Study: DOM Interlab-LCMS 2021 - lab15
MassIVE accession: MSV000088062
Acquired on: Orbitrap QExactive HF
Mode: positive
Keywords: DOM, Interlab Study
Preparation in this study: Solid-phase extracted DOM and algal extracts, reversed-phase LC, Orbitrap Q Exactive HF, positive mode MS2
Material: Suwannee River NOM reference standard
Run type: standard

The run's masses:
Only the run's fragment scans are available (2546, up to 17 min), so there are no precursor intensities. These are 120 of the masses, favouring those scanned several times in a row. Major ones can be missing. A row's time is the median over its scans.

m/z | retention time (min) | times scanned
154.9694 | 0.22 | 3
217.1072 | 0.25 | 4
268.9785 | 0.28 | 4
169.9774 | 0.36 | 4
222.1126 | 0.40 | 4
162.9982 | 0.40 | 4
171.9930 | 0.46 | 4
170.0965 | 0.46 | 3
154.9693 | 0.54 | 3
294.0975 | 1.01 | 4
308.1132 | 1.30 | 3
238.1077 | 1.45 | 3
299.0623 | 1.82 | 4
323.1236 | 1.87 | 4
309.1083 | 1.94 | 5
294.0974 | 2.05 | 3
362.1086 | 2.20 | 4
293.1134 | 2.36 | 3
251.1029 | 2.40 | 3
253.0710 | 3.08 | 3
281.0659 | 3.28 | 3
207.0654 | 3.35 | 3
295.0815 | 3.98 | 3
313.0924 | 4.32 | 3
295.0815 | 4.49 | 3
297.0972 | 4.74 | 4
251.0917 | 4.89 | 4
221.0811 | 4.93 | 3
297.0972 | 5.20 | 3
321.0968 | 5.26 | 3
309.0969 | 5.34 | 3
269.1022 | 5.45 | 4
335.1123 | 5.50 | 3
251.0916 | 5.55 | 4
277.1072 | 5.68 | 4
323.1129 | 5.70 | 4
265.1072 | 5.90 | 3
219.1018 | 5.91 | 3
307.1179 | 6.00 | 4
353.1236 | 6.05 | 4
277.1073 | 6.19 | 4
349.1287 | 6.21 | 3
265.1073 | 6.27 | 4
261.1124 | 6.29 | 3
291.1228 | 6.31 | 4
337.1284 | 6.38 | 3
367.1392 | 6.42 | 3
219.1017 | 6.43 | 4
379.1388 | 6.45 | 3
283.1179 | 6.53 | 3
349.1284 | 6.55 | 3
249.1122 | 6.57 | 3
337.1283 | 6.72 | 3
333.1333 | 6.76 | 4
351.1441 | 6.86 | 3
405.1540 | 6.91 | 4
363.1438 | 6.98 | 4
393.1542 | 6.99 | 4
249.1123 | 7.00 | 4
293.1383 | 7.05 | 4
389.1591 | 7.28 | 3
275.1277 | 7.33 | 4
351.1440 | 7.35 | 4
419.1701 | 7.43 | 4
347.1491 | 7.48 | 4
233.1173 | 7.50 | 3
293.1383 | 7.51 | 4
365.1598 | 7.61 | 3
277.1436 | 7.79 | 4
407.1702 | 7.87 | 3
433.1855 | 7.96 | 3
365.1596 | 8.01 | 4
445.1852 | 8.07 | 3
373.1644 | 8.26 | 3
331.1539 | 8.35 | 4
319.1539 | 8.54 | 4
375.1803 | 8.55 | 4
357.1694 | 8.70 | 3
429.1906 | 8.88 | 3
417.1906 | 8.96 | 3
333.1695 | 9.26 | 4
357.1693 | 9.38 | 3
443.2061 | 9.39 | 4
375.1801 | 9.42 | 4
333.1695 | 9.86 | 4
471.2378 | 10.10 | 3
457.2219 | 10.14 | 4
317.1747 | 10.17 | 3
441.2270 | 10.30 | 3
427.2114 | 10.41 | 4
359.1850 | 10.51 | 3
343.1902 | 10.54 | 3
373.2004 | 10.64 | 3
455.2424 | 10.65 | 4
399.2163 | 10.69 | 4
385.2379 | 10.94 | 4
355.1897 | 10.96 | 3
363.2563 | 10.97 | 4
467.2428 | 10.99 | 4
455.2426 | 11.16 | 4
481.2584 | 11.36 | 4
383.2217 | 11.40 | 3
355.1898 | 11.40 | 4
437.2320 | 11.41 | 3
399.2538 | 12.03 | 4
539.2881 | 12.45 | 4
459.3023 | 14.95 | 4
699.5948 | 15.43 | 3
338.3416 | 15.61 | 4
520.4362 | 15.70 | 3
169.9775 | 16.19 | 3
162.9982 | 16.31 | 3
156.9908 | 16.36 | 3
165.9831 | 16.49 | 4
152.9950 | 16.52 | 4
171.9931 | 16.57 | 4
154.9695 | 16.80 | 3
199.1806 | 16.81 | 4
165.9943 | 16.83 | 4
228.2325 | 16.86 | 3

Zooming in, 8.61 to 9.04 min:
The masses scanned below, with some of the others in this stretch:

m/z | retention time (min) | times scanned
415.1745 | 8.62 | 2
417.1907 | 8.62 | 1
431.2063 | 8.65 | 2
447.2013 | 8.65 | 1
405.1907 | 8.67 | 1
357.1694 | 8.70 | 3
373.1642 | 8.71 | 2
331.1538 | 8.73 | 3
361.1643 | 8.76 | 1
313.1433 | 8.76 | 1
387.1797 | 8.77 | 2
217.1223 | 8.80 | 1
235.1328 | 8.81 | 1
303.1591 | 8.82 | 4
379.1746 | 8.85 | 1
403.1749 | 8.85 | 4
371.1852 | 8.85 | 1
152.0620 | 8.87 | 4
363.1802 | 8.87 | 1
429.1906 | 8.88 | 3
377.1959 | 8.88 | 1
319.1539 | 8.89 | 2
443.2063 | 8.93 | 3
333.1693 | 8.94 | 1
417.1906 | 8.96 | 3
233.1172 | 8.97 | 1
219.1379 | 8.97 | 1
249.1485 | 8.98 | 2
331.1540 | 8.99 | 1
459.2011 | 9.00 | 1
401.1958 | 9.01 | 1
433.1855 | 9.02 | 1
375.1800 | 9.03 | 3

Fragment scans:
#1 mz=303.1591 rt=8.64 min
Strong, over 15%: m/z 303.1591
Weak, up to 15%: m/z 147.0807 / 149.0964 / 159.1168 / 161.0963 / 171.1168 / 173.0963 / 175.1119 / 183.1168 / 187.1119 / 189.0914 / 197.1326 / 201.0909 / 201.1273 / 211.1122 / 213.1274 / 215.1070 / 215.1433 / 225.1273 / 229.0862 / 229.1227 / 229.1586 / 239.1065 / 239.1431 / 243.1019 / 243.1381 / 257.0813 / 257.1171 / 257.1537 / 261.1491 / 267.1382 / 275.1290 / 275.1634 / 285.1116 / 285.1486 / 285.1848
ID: The ion is C18H23O4+.
Assigned peaks:
  147.0807: C10H11O+
  149.0964: C10H13O+
  159.1168: C12H15+
  161.0963: C11H13O+
  171.1168: C13H15+
  173.0963: C12H13O+
  175.1119: C12H15O+
  183.1168: C14H15+
  187.1119: C13H15O+
  189.0914: C12H13O2+
  197.1326: C15H17+
  201.0909: C13H13O2+
  201.1273: C14H17O+
  211.1122: C15H15O+
  213.1274: C15H17O+
  215.1070: C14H15O2+
  215.1433: C15H19O+
  229.0862: C14H13O3+
  229.1227: C15H17O2+
  239.1431: C17H19O+
  243.1019: C15H15O3+
  243.1381: C16H19O2+
  261.1491: C16H21O3+
  267.1382: C18H19O2+
  275.1290: C16H19O4+
  285.1486: C18H21O3+
  303.1591: C18H23O4+ precursor

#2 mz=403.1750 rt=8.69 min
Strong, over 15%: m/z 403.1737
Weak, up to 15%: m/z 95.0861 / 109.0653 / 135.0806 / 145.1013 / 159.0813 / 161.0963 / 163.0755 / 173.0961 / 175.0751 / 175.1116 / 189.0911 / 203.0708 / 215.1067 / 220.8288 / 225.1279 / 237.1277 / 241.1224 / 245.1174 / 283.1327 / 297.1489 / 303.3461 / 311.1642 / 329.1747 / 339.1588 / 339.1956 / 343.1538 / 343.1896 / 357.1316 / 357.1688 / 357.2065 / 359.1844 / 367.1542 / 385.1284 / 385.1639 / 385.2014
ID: Mass differences fit C6H10O5 to 241.1224. Low-mass fragments fit 145.1013 C11H13+, 109.0653 C7H9O+, 95.0861 C7H11+.

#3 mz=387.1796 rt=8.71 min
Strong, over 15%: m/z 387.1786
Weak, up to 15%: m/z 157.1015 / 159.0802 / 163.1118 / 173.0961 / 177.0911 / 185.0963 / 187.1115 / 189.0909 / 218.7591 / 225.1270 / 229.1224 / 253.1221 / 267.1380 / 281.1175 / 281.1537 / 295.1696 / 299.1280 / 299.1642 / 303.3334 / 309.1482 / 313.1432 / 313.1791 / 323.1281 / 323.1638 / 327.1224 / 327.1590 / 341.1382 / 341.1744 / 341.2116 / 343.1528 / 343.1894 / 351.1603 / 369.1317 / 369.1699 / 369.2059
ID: Mass differences fit H2O to 369.1699, 2 H2O to 351.1603, C2H6O to 341.1382, CH2O2 + H2O to 323.1638. Low-mass fragments fit 157.1015 C12H13+.

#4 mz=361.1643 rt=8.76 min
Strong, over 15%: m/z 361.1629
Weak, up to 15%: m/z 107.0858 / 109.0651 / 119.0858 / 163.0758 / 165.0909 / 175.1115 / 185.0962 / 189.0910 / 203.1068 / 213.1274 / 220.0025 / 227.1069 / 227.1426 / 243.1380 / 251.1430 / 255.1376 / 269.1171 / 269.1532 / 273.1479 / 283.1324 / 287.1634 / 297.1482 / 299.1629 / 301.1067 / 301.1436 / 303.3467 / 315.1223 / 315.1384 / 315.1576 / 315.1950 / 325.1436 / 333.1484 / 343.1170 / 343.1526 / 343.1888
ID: Mass differences fit 2 H2O to 325.1436, C2H4O2 to 301.1436. Low-mass fragments fit 119.0858 C9H11+, 109.0651 C7H9O+, 107.0858 C8H11+.

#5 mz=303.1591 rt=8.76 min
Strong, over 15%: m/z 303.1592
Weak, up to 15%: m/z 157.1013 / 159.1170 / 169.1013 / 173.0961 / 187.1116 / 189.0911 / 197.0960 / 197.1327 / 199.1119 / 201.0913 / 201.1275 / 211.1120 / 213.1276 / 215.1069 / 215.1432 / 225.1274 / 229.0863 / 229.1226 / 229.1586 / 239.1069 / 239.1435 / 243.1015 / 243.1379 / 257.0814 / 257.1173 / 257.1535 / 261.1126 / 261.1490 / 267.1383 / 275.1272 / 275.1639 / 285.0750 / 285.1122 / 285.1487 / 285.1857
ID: The ion is C18H23O4+.
Assigned peaks:
  157.1013: C12H13+
  159.1170: C12H15+
  169.1013: C13H13+
  173.0961: C12H13O+
  187.1116: C13H15O+
  189.0911: C12H13O2+
  197.0960: C14H13O+
  197.1327: C15H17+
  199.1119: C14H15O+
  201.0913: C13H13O2+
  201.1275: C14H17O+
  211.1120: C15H15O+
  213.1276: C15H17O+
  215.1069: C14H15O2+
  215.1432: C15H19O+
  225.1274: C16H17O+
  229.0863: C14H13O3+
  229.1226: C15H17O2+
  239.1069: C16H15O2+
  239.1435: C17H19O+
  257.1173: C16H17O3+
  261.1126: C15H17O4+
  261.1490: C16H21O3+
  267.1383: C18H19O2+
  285.1487: C18H21O3+
  303.1592: C18H23O4+ precursor

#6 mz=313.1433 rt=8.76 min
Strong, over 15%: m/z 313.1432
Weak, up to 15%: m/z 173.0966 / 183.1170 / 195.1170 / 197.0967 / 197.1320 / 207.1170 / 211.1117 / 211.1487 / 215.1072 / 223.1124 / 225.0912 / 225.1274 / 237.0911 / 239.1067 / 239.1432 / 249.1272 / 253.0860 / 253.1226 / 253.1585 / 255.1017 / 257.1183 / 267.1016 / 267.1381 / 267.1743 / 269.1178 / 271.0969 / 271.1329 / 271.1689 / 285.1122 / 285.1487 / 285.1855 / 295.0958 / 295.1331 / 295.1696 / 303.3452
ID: The ion is C19H21O4+.
Assigned peaks:
  173.0966: C12H13O+
  183.1170: C14H15+
  195.1170: C15H15+
  197.0967: C14H13O+
  207.1170: C16H15+
  211.1117: C15H15O+
  211.1487: C16H19+
  215.1072: C14H15O2+
  223.1124: C16H15O+
  225.0912: C15H13O2+
  225.1274: C16H17O+
  237.0911: C16H13O2+
  239.1432: C17H19O+
  253.0860: C16H13O3+
  253.1226: C17H17O2+
  255.1017: C16H15O3+
  257.1183: C16H17O3+
  267.1381: C18H19O2+
  269.1178: C17H17O3+
  271.0969: C16H15O4+
  285.1487: C18H21O3+
  295.1331: C19H19O3+
  313.1432: C19H21O4+ precursor

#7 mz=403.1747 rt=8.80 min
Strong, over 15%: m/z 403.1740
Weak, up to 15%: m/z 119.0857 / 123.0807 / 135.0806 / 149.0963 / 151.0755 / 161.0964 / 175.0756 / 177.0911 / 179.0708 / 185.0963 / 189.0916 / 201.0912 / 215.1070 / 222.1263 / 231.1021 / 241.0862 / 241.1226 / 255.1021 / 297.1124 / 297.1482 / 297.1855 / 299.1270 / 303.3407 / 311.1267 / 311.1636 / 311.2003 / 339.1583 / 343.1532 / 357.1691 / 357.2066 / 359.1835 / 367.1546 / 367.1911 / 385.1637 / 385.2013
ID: Mass differences fit 2 H2O to 367.1546, C6H10O5 to 241.1226. Low-mass fragments fit 123.0807 C8H11O+, 119.0857 C9H11+.

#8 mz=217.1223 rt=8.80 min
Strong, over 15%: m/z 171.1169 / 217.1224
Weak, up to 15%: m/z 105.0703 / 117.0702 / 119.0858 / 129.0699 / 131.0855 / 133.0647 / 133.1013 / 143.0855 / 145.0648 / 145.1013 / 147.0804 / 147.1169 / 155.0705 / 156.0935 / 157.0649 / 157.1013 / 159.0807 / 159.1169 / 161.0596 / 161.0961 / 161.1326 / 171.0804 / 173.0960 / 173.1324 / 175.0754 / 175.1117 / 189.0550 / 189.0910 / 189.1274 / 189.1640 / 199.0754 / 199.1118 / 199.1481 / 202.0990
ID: The ion is C14H17O2+.
Assigned peaks:
  105.0703: C8H9+
  117.0702: C9H9+
  119.0858: C9H11+
  129.0699: C10H9+
  131.0855: C10H11+
  133.0647: C9H9O+
  133.1013: C10H13+
  143.0855: C11H11+
  145.0648: C10H9O+
  145.1013: C11H13+
  147.0804: C10H11O+
  147.1169: C11H15+
  157.0649: C11H9O+
  157.1013: C12H13+
  159.0807: C11H11O+
  159.1169: C12H15+
  161.0596: C10H9O2+
  161.0961: C11H13O+
  161.1326: C12H17+
  171.0804: C12H11O+
  171.1169: C13H15+
  173.0960: C12H13O+
  173.1324: C13H17+
  175.0754: C11H11O2+
  175.1117: C12H15O+
  189.0910: C12H13O2+
  189.1274: C13H17O+
  199.1118: C14H15O+
  217.1224: C14H17O2+ precursor

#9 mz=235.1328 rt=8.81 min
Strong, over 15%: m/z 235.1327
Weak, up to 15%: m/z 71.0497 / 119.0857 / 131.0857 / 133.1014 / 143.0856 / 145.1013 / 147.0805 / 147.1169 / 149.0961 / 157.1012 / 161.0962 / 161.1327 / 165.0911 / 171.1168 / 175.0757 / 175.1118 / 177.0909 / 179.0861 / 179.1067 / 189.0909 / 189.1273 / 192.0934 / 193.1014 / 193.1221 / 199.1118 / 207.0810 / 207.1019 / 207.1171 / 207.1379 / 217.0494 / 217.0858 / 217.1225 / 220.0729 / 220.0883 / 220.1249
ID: Ion C14H19O3+, likely [M+H]+ of C14H18O3; structure open.
Assigned peaks:
  71.0497: C4H7O+
  119.0857: C9H11+
  131.0857: C10H11+
  133.1014: C10H13+
  143.0856: C11H11+
  145.1013: C11H13+
  147.0805: C10H11O+
  147.1169: C11H15+
  149.0961: C10H13O+
  157.1012: C12H13+
  161.0962: C11H13O+
  161.1327: C12H17+
  165.0911: C10H13O2+
  171.1168: C13H15+
  175.0757: C11H11O2+
  175.1118: C12H15O+
  177.0909: C11H13O2+
  179.1067: C11H15O2+
  189.0909: C12H13O2+
  189.1273: C13H17O+
  199.1118: C14H15O+
  207.1019: C12H15O3+
  207.1379: C13H19O2+
  217.1225: C14H17O2+
  235.1327: C14H19O3+ precursor

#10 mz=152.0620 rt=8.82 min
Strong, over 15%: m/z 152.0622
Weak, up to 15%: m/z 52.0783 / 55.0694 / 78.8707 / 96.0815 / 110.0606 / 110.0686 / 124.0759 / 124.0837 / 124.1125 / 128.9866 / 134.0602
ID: No annotation.

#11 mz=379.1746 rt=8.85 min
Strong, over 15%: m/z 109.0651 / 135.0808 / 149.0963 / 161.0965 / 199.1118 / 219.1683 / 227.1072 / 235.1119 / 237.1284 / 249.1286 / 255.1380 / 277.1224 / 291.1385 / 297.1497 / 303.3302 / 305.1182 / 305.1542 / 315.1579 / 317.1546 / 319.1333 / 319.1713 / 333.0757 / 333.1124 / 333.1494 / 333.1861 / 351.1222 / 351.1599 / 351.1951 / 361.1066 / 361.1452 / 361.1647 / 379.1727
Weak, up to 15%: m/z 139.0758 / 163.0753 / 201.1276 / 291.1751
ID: Best ion formula, uncertain: C20H27O7+.

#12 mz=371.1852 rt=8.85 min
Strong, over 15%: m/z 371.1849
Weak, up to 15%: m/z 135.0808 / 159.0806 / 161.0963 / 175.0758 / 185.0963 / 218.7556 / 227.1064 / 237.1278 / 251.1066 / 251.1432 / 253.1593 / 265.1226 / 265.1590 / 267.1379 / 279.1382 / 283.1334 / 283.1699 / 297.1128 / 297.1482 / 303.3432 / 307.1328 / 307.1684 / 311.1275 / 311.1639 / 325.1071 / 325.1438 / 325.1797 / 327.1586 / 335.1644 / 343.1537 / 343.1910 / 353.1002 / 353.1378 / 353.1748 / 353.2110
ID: The ion is C22H27O5+.

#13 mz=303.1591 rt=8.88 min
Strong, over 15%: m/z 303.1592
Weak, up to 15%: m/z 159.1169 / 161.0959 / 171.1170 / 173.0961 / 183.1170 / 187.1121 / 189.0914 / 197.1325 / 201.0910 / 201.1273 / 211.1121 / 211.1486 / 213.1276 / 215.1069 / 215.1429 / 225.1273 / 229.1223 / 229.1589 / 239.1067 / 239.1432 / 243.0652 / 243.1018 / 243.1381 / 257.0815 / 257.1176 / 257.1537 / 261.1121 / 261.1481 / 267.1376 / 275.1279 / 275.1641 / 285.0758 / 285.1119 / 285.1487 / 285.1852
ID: The ion is C18H23O4+.
Assigned peaks:
  159.1169: C12H15+
  161.0959: C11H13O+
  171.1170: C13H15+
  173.0961: C12H13O+
  183.1170: C14H15+
  187.1121: C13H15O+
  189.0914: C12H13O2+
  197.1325: C15H17+
  201.0910: C13H13O2+
  201.1273: C14H17O+
  211.1121: C15H15O+
  211.1486: C16H19+
  213.1276: C15H17O+
  215.1069: C14H15O2+
  229.1589: C16H21O+
  239.1067: C16H15O2+
  239.1432: C17H19O+
  243.1018: C15H15O3+
  243.1381: C16H19O2+
  257.1176: C16H17O3+
  257.1537: C17H21O2+
  275.1279: C16H19O4+
  285.1487: C18H21O3+
  303.1592: C18H23O4+ precursor

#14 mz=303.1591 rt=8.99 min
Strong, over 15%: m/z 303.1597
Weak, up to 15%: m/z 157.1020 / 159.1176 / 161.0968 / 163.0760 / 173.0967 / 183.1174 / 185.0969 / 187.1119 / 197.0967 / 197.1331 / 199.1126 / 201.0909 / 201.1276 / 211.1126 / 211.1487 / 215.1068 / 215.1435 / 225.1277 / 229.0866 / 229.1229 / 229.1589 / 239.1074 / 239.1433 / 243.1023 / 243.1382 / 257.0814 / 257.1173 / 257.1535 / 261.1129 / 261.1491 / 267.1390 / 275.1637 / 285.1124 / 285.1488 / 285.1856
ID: The ion is C18H23O4+.
Assigned peaks:
  157.1020: C12H13+
  159.1176: C12H15+
  161.0968: C11H13O+
  163.0760: C10H11O2+
  173.0967: C12H13O+
  183.1174: C14H15+
  185.0969: C13H13O+
  187.1119: C13H15O+
  197.0967: C14H13O+
  197.1331: C15H17+
  199.1126: C14H15O+
  201.0909: C13H13O2+
  201.1276: C14H17O+
  211.1126: C15H15O+
  211.1487: C16H19+
  215.1068: C14H15O2+
  215.1435: C15H19O+
  225.1277: C16H17O+
  229.0866: C14H13O3+
  229.1229: C15H17O2+
  229.1589: C16H21O+
  239.1074: C16H15O2+
  239.1433: C17H19O+
  243.1023: C15H15O3+
  243.1382: C16H19O2+
  257.1173: C16H17O3+
  261.1129: C15H17O4+
  261.1491: C16H21O3+
  267.1390: C18H19O2+
  285.1488: C18H21O3+
  303.1597: C18H23O4+ precursor

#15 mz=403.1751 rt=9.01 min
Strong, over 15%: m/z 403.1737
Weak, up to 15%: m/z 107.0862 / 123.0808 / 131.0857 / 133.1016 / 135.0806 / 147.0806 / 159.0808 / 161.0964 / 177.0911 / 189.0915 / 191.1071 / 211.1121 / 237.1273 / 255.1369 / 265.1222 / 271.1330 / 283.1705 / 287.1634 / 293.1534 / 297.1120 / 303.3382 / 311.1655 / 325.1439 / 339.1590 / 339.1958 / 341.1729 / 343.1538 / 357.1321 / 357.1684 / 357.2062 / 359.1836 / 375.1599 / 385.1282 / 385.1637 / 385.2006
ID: Mass differences fit C5H8O4 to 271.1330. Low-mass fragments fit 133.1016 C10H13+, 131.0857 C10H11+, 123.0808 C8H11O+, 107.0862 C8H11+.

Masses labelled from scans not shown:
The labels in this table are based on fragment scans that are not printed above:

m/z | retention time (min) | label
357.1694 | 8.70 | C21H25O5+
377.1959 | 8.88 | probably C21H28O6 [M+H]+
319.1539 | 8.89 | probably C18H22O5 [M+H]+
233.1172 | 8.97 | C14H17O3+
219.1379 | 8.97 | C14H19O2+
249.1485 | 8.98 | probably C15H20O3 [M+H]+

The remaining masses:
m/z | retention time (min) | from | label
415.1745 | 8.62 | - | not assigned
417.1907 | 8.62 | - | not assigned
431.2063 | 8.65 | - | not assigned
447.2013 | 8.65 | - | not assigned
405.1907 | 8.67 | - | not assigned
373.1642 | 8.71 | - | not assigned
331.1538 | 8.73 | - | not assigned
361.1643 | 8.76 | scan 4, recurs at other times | not assigned (perhaps background, or a peak's tail)
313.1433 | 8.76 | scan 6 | C19H21O4+
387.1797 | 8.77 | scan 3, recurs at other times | not assigned (perhaps background, or a peak's tail)
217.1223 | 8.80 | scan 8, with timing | probably [M+H-H2O]+ of the molecule that gives 235.1328 (C14H18O3)
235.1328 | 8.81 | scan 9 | probably C14H18O3 [M+H]+
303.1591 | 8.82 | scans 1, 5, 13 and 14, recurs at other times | C18H23O4+ (perhaps background, or a peak's tail)
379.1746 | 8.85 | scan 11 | tentatively C20H27O7+
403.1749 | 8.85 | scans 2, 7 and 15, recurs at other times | not assigned (perhaps background, or a peak's tail)
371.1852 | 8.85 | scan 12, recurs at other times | probably C22H27O5+ (perhaps background, or a peak's tail)
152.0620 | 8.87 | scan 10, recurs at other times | not assigned (perhaps background, or a peak's tail)
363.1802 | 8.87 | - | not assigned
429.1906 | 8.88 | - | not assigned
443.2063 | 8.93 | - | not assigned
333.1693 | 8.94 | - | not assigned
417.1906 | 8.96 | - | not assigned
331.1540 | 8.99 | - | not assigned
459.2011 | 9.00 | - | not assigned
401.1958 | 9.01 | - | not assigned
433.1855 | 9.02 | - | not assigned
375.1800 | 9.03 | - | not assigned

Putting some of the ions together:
- At 8.81 min, 2 masses probably come from one molecule, C14H18O3: 235.1328 [M+H]+ and 217.1223 [M+H-H2O]+.